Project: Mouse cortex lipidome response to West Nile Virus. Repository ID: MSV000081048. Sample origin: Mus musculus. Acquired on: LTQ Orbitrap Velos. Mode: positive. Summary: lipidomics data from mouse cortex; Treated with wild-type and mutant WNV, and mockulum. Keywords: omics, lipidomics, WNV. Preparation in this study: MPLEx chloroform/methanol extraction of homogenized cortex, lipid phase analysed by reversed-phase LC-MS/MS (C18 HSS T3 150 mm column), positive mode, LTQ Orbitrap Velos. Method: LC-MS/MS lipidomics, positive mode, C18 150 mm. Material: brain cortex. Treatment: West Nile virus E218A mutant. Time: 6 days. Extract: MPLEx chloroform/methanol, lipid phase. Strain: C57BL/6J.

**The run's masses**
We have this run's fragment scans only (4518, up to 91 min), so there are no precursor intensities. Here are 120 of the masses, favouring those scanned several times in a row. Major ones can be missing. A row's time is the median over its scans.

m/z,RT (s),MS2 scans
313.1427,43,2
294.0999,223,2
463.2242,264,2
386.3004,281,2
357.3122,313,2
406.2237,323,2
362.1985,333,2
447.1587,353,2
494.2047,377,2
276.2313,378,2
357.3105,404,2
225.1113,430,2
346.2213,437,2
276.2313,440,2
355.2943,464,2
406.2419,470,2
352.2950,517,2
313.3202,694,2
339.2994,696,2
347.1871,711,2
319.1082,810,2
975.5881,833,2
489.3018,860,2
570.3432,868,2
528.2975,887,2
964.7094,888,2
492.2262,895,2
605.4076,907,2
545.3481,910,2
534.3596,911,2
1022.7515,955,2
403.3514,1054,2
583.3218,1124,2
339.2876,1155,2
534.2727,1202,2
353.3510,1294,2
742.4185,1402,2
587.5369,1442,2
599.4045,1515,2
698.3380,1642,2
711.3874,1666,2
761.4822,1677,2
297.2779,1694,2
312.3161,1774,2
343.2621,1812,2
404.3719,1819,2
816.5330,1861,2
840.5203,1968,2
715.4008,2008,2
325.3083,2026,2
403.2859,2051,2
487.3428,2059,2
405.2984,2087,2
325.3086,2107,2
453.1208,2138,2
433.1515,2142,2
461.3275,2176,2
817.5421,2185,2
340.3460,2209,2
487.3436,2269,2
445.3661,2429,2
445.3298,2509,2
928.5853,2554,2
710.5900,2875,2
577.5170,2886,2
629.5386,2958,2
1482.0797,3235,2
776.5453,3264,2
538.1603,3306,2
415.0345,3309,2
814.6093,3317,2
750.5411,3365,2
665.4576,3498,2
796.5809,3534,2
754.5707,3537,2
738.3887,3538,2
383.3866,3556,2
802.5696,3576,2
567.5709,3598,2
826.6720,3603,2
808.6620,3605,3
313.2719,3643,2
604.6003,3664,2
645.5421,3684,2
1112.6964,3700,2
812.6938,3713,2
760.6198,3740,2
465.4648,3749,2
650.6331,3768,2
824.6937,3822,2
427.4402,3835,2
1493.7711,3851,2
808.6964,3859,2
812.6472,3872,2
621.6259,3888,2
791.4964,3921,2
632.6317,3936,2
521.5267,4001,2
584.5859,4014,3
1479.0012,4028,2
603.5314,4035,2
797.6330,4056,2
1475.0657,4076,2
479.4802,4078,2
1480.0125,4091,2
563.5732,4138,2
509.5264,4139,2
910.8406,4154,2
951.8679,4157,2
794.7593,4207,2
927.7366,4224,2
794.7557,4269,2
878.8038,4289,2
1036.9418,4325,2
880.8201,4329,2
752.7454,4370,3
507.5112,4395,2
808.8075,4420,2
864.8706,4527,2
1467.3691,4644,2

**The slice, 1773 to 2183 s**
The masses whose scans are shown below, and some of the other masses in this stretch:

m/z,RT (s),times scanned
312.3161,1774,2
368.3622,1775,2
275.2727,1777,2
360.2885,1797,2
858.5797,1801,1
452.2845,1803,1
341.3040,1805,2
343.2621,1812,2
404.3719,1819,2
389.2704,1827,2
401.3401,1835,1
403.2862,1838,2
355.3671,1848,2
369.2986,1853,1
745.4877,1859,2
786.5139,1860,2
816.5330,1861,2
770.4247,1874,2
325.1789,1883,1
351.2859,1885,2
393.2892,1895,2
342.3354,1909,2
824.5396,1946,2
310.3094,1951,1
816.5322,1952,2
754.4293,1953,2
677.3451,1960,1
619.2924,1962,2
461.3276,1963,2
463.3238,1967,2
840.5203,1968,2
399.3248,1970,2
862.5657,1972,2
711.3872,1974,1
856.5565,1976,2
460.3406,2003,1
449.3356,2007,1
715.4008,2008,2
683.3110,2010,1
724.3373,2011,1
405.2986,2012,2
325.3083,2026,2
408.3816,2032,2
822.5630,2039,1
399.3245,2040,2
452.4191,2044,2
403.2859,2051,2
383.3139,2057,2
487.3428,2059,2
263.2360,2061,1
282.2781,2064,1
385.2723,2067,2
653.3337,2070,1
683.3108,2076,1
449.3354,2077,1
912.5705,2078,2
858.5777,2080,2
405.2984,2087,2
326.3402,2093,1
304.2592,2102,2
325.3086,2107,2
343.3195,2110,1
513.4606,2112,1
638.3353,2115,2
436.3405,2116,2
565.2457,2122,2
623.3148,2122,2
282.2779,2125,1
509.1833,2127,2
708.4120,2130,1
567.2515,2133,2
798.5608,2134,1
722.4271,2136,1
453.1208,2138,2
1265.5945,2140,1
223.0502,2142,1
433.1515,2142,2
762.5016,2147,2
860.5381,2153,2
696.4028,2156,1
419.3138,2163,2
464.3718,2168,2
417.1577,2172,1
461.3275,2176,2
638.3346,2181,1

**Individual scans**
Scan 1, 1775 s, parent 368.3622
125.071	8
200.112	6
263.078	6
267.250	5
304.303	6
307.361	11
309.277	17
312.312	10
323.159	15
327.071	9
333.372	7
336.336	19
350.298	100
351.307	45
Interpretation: Precursor loses CH4O to 336.336. Fragments with one fitting formula: 125.071 C6H9N2O+.

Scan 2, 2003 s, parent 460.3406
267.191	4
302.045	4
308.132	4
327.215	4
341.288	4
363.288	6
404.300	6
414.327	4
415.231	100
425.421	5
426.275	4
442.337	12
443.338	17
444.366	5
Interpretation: Ion formula probably C28H46NO4+.

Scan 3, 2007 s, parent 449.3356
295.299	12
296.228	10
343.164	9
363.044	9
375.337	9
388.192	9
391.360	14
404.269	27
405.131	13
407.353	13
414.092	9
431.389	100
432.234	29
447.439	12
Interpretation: Ion formula probably C26H45N2O4+. This scan alone may not settle the call.

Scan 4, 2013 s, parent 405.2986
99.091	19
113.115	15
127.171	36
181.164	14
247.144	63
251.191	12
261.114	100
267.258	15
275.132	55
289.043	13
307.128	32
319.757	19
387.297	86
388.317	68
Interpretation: Ion formula probably C25H41O4+. This scan alone may not settle the call. Some main peaks are unassigned, so the spectrum may be mixed.

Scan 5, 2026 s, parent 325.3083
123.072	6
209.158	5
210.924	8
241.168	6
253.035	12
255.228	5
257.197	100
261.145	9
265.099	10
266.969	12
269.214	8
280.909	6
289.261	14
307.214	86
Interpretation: Ion formula probably C21H41O2+. This scan alone may not settle the call. Some main peaks are unassigned, so the spectrum may be mixed.

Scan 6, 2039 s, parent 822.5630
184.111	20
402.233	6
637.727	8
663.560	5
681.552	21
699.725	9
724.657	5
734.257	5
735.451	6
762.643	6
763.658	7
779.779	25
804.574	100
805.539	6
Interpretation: Ion formula probably C46H81NO9P+. This scan alone may not settle the call. Some main peaks are unassigned, so the spectrum may be mixed.

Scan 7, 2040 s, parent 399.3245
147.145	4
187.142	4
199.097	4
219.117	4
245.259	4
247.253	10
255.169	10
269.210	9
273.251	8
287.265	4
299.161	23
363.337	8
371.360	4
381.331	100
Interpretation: Ion formula probably C27H43O2+. This scan alone may not settle the call. Some main peaks are unassigned, so the spectrum may be mixed.

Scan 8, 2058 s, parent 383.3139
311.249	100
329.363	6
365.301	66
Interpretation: Ion formula C23H43O4+; adduct and structure open. This scan alone may not settle the call. Some main peaks are unassigned, so the spectrum may be mixed.

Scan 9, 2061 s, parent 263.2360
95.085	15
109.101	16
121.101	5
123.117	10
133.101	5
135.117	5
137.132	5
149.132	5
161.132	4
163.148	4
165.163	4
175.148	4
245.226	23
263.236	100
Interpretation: Ion formula C18H31O+; adduct and structure open. Likely class: Fatty Acyls.
Assigned peaks:
- 95.085 C7H11+
- 109.101 C8H13+
- 121.101 C9H13+
- 123.117 C9H15+
- 133.101 C10H13+
- 135.117 C10H15+
- 137.132 C10H17+
- 149.132 C11H17+
- 161.132 C12H17+
- 163.148 C12H19+
- 165.163 C12H21+ loss of C6H10O
- 175.148 C13H19+ loss of C5H12O
- 245.226 C18H29+ loss of H2O
- 263.236 C18H31O+ precursor

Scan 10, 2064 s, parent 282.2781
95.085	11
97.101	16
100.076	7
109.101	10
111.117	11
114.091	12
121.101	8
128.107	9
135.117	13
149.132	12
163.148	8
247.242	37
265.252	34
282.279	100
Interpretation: A weak lead: FA 18:1 amide, C18H35NO, [M+H]+.
Assigned peaks:
- 95.085 C7H11+
- 97.101 C7H13+
- 100.076 C5H10NO+
- 109.101 C8H13+
- 111.117 C8H15+
- 114.091 C6H12NO+
- 121.101 C9H13+
- 128.107 C7H14NO+
- 135.117 C10H15+
- 149.132 C11H17+
- 247.242 C18H31+ loss of H2O + NH3
- 265.252 C18H33O+ loss of NH3
- 282.279 C18H36NO+ precursor

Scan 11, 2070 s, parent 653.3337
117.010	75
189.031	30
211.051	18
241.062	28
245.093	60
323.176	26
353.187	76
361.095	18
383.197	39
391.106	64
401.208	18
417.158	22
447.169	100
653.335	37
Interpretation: Ion formula probably C34H55O8P2+.
Assigned peaks:
- 189.031 C7H10O4P+
- 211.051 C10H12O3P+
- 241.062 C11H14O4P+
- 245.093 C11H18O4P+
- 323.176 C18H28O3P+
- 353.187 C19H30O4P+
- 361.095 C15H23O6P2+
- 383.197 C20H32O5P+
- 391.106 C16H25O7P2+
- 417.158 C19H31O6P2+
- 447.169 C20H33O7P2+
- 653.335 C34H55O8P2+ precursor

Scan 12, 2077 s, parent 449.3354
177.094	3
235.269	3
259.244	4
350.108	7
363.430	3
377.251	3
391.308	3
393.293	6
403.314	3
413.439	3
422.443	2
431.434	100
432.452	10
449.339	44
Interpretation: Ion formula probably C26H45N2O4+. This scan alone may not settle the call. Some main peaks are unassigned, so the spectrum may be mixed.

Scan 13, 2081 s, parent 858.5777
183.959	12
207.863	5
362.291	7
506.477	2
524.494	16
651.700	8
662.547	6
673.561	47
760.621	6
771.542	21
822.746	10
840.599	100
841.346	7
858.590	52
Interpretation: Ion formula probably C46H85NO11P+. This scan alone may not settle the call.

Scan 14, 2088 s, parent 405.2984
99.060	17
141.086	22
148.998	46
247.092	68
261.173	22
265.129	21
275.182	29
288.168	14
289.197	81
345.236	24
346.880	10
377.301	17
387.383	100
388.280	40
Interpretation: Ion formula probably C25H41O4+. This scan alone may not settle the call. Some main peaks are unassigned, so the spectrum may be mixed.

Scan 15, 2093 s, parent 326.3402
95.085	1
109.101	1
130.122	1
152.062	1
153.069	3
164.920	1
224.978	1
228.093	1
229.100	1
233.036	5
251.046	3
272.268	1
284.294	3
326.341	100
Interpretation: Ion formula probably C21H44NO+. This scan alone may not settle the call.

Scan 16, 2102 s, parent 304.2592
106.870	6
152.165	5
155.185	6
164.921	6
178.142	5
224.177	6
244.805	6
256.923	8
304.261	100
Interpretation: Ion formula C18H35NNaO+; adduct and structure open. Another ion of the same compound would help confirm this.

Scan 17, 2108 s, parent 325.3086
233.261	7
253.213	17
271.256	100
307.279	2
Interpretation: Ion formula C21H41O2+; adduct and structure open. This scan alone may not settle the call. Some main peaks are unassigned, so the spectrum may be mixed.

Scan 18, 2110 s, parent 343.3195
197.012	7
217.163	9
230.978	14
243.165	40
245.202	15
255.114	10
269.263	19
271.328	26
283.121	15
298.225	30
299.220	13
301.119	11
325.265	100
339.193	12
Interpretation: Ion formula probably C21H43O3+. Some main peaks are unassigned, so the spectrum may be mixed.

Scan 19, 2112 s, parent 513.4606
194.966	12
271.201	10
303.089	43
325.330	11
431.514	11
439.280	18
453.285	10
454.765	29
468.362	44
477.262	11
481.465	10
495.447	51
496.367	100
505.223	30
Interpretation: Ion formula probably C30H61N2O4+. This scan alone may not settle the call. Some main peaks are unassigned, so the spectrum may be mixed.

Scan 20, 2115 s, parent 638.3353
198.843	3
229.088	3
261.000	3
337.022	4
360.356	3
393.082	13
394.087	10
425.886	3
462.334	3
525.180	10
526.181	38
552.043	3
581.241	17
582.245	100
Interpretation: Ion formula probably C33H54NO7P2+. Another ion of the same compound would help confirm this. Some main peaks are unassigned, so the spectrum may be mixed.

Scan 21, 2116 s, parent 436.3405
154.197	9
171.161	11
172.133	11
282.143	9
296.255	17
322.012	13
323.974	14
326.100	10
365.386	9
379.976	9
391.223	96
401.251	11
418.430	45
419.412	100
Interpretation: Ion formula probably C26H46NO4+. Some main peaks are unassigned, so the spectrum may be mixed.

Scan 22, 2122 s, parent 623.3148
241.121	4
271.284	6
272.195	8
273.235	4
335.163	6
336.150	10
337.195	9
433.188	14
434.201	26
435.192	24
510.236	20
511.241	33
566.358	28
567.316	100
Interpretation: Ion formula probably C33H51O7P2+. What was isolated is the M+2 isotope of that ion.

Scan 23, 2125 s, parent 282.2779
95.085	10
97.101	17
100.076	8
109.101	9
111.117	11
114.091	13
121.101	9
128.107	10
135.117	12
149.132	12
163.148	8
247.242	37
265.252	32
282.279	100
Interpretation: A weak lead: FA 18:1 amide, C18H35NO, [M+H]+.
Assigned peaks:
- 95.085 C7H11+
- 97.101 C7H13+
- 100.076 C5H10NO+
- 109.101 C8H13+
- 111.117 C8H15+
- 114.091 C6H12NO+
- 121.101 C9H13+
- 128.107 C7H14NO+
- 135.117 C10H15+
- 149.132 C11H17+
- 247.242 C18H31+ loss of H2O + NH3
- 265.252 C18H33O+ loss of NH3
- 282.279 C18H36NO+ precursor

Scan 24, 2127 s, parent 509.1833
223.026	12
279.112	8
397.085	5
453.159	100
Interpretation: Formula candidates: C26H29N4O5S+, score 0.13; C34H25N2O3+, score 0.08.

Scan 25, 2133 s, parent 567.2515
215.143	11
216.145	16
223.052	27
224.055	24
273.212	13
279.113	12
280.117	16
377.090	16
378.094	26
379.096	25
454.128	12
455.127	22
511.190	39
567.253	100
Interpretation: Precursor loses C4H8 to 511.190.

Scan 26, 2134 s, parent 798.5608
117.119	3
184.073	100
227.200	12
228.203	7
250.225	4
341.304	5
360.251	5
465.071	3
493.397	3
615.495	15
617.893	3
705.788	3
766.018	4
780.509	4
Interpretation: Likely the lipid PC 36:4;O (C44H80NO9P, [M+H]+).
Assigned peaks:
- 184.073 C5H15NO4P+
- 227.200 C14H27O2+
- 341.304 C21H41O3+
- 360.251 C22H34NO3+
- 615.495 C39H67O5+

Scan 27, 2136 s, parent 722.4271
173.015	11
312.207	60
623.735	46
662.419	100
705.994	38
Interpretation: Ion formula probably C41H61N3O6P+.
Assigned peaks:
- 662.419 C40H59N2O4P+•

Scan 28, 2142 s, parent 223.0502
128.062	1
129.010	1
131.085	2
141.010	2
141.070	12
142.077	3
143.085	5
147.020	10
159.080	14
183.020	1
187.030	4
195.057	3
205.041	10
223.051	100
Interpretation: Formula candidates: C12H12ClO2+, score 0.79. Assuming C12H12ClO2+: assigned product ions: 205.041 C12H10ClO+, 195.057 C11H12ClO+, 187.030 C12H8Cl+, 183.020 C9H8ClO2+, 159.080 C11H11O+, 147.020 C6H8ClO2+, 143.085 C11H11+, 141.070 C11H9+, 141.010 C7H6ClO+, 131.085 C10H11+, 129.010 C6H6ClO+. Precursor loses H2O to 205.041, CO to 195.057, 2 H2O to 187.030.

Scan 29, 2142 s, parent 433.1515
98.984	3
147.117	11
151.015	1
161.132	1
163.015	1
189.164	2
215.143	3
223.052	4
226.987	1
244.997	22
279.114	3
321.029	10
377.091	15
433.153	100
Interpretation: Formula candidates: C19H31O7P2+, score 0.25; C24H27NaO4P+, score 0.08. Precursor loses C4H8 to 377.091. Fragments with one fitting formula: 161.132 C12H17+, 147.117 C11H15+.

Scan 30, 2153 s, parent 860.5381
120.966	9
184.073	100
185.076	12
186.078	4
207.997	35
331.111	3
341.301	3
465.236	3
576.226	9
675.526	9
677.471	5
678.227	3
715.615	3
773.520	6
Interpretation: Ion formula probably C48H79NO10P+. Another ion of the same compound would help confirm this.
Assigned peaks:
- 184.073 C5H15NO4P+

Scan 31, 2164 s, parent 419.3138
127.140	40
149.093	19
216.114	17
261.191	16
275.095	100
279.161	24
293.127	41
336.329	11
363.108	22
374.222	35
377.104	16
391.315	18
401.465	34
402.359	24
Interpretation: Ion formula C26H43O4+; adduct and structure open. This scan alone may not settle the call. Some main peaks are unassigned, so the spectrum may be mixed.

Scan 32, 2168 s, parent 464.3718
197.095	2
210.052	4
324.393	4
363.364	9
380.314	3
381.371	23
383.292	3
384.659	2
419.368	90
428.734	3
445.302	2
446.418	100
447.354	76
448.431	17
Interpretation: Ion formula probably C28H50NO4+. Some main peaks are unassigned, so the spectrum may be mixed.

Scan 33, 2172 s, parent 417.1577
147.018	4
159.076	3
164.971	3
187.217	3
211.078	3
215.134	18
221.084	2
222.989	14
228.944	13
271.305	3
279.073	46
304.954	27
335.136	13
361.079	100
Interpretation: Ion formula probably C19H31O6P2+. This scan alone may not settle the call. Some main peaks are unassigned, so the spectrum may be mixed.

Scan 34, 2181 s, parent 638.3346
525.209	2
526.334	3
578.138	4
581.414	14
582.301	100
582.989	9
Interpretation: Ion formula probably C33H54NO7P2+. Another ion of the same compound would help confirm this. Some main peaks are unassigned, so the spectrum may be mixed.

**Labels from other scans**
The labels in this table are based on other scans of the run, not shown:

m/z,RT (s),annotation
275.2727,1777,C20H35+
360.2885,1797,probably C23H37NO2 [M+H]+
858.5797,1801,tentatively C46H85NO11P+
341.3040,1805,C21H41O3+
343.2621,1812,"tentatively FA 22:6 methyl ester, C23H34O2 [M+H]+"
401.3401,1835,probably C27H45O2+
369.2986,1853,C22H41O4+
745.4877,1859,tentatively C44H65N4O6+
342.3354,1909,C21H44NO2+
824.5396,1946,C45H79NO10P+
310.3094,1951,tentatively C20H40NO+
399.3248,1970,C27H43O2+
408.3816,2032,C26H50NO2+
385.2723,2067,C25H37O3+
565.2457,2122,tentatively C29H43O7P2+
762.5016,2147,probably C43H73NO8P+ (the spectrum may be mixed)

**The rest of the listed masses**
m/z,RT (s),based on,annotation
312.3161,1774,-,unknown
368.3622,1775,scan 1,unknown
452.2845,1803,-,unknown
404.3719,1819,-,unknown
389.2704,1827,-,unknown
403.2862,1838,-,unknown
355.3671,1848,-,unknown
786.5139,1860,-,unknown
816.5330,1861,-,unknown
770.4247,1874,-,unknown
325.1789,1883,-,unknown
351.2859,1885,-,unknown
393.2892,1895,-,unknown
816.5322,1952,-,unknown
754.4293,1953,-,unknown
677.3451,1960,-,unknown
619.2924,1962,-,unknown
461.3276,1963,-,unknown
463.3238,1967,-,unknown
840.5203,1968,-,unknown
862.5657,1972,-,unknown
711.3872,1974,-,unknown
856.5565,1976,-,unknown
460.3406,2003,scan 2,tentatively C28H46NO4+
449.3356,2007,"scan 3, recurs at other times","tentatively C26H45N2O4+ (perhaps background, or a peak's tail)"
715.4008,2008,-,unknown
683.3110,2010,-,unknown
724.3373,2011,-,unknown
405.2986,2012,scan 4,tentatively C25H41O4+ (the spectrum may be mixed)
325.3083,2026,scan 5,tentatively C21H41O2+ (the spectrum may be mixed)
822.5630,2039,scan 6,tentatively C46H81NO9P+ (the spectrum may be mixed)
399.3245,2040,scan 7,tentatively C27H43O2+ (the spectrum may be mixed)
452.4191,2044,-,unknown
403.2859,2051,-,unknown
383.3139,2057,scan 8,probably C23H43O4+ (the spectrum may be mixed)
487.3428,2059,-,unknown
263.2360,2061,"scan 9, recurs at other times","C18H31O+ (perhaps background, or a peak's tail)"
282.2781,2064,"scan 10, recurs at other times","tentatively FA 18:1 amide, C18H35NO [M+H]+, usually a lab contaminant (perhaps background, or a peak's tail)"
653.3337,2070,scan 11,tentatively C34H55O8P2+
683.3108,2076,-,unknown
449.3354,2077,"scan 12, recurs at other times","tentatively C26H45N2O4+ (the spectrum may be mixed) (perhaps background, or a peak's tail)"
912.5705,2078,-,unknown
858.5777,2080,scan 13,tentatively C46H85NO11P+
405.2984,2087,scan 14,tentatively C25H41O4+ (the spectrum may be mixed)
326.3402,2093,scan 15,tentatively C21H44NO+
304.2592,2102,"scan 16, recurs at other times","probably C18H35NNaO+ (perhaps background, or a peak's tail)"
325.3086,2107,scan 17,probably C21H41O2+ (the spectrum may be mixed)
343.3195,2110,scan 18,tentatively C21H43O3+ (the spectrum may be mixed)
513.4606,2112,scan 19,tentatively C30H61N2O4+ (the spectrum may be mixed)
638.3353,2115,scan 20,tentatively C33H54NO7P2+ (the spectrum may be mixed)
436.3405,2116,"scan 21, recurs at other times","tentatively C26H46NO4+ (the spectrum may be mixed) (perhaps background, or a peak's tail)"
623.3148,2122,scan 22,perhaps an isotope peak of C33H51O7P2+
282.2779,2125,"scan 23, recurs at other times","tentatively FA 18:1 amide, C18H35NO [M+H]+, usually a lab contaminant (perhaps background, or a peak's tail)"
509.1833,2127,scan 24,unknown
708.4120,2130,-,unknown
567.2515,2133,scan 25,unknown
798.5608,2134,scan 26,"likely PC 36:4;O, C44H80NO9P [M+H]+"
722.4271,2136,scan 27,tentatively C41H61N3O6P+
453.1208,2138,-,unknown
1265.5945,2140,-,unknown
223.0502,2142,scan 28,unknown
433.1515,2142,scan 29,unknown
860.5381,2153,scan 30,tentatively C48H79NO10P+
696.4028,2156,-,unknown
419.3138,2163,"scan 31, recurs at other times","probably C26H43O4+ (the spectrum may be mixed) (perhaps background, or a peak's tail)"
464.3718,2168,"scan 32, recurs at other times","tentatively C28H50NO4+ (the spectrum may be mixed) (perhaps background, or a peak's tail)"
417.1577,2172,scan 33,tentatively C19H31O6P2+ (the spectrum may be mixed)
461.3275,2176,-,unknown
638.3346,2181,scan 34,tentatively C33H54NO7P2+ (the spectrum may be mixed)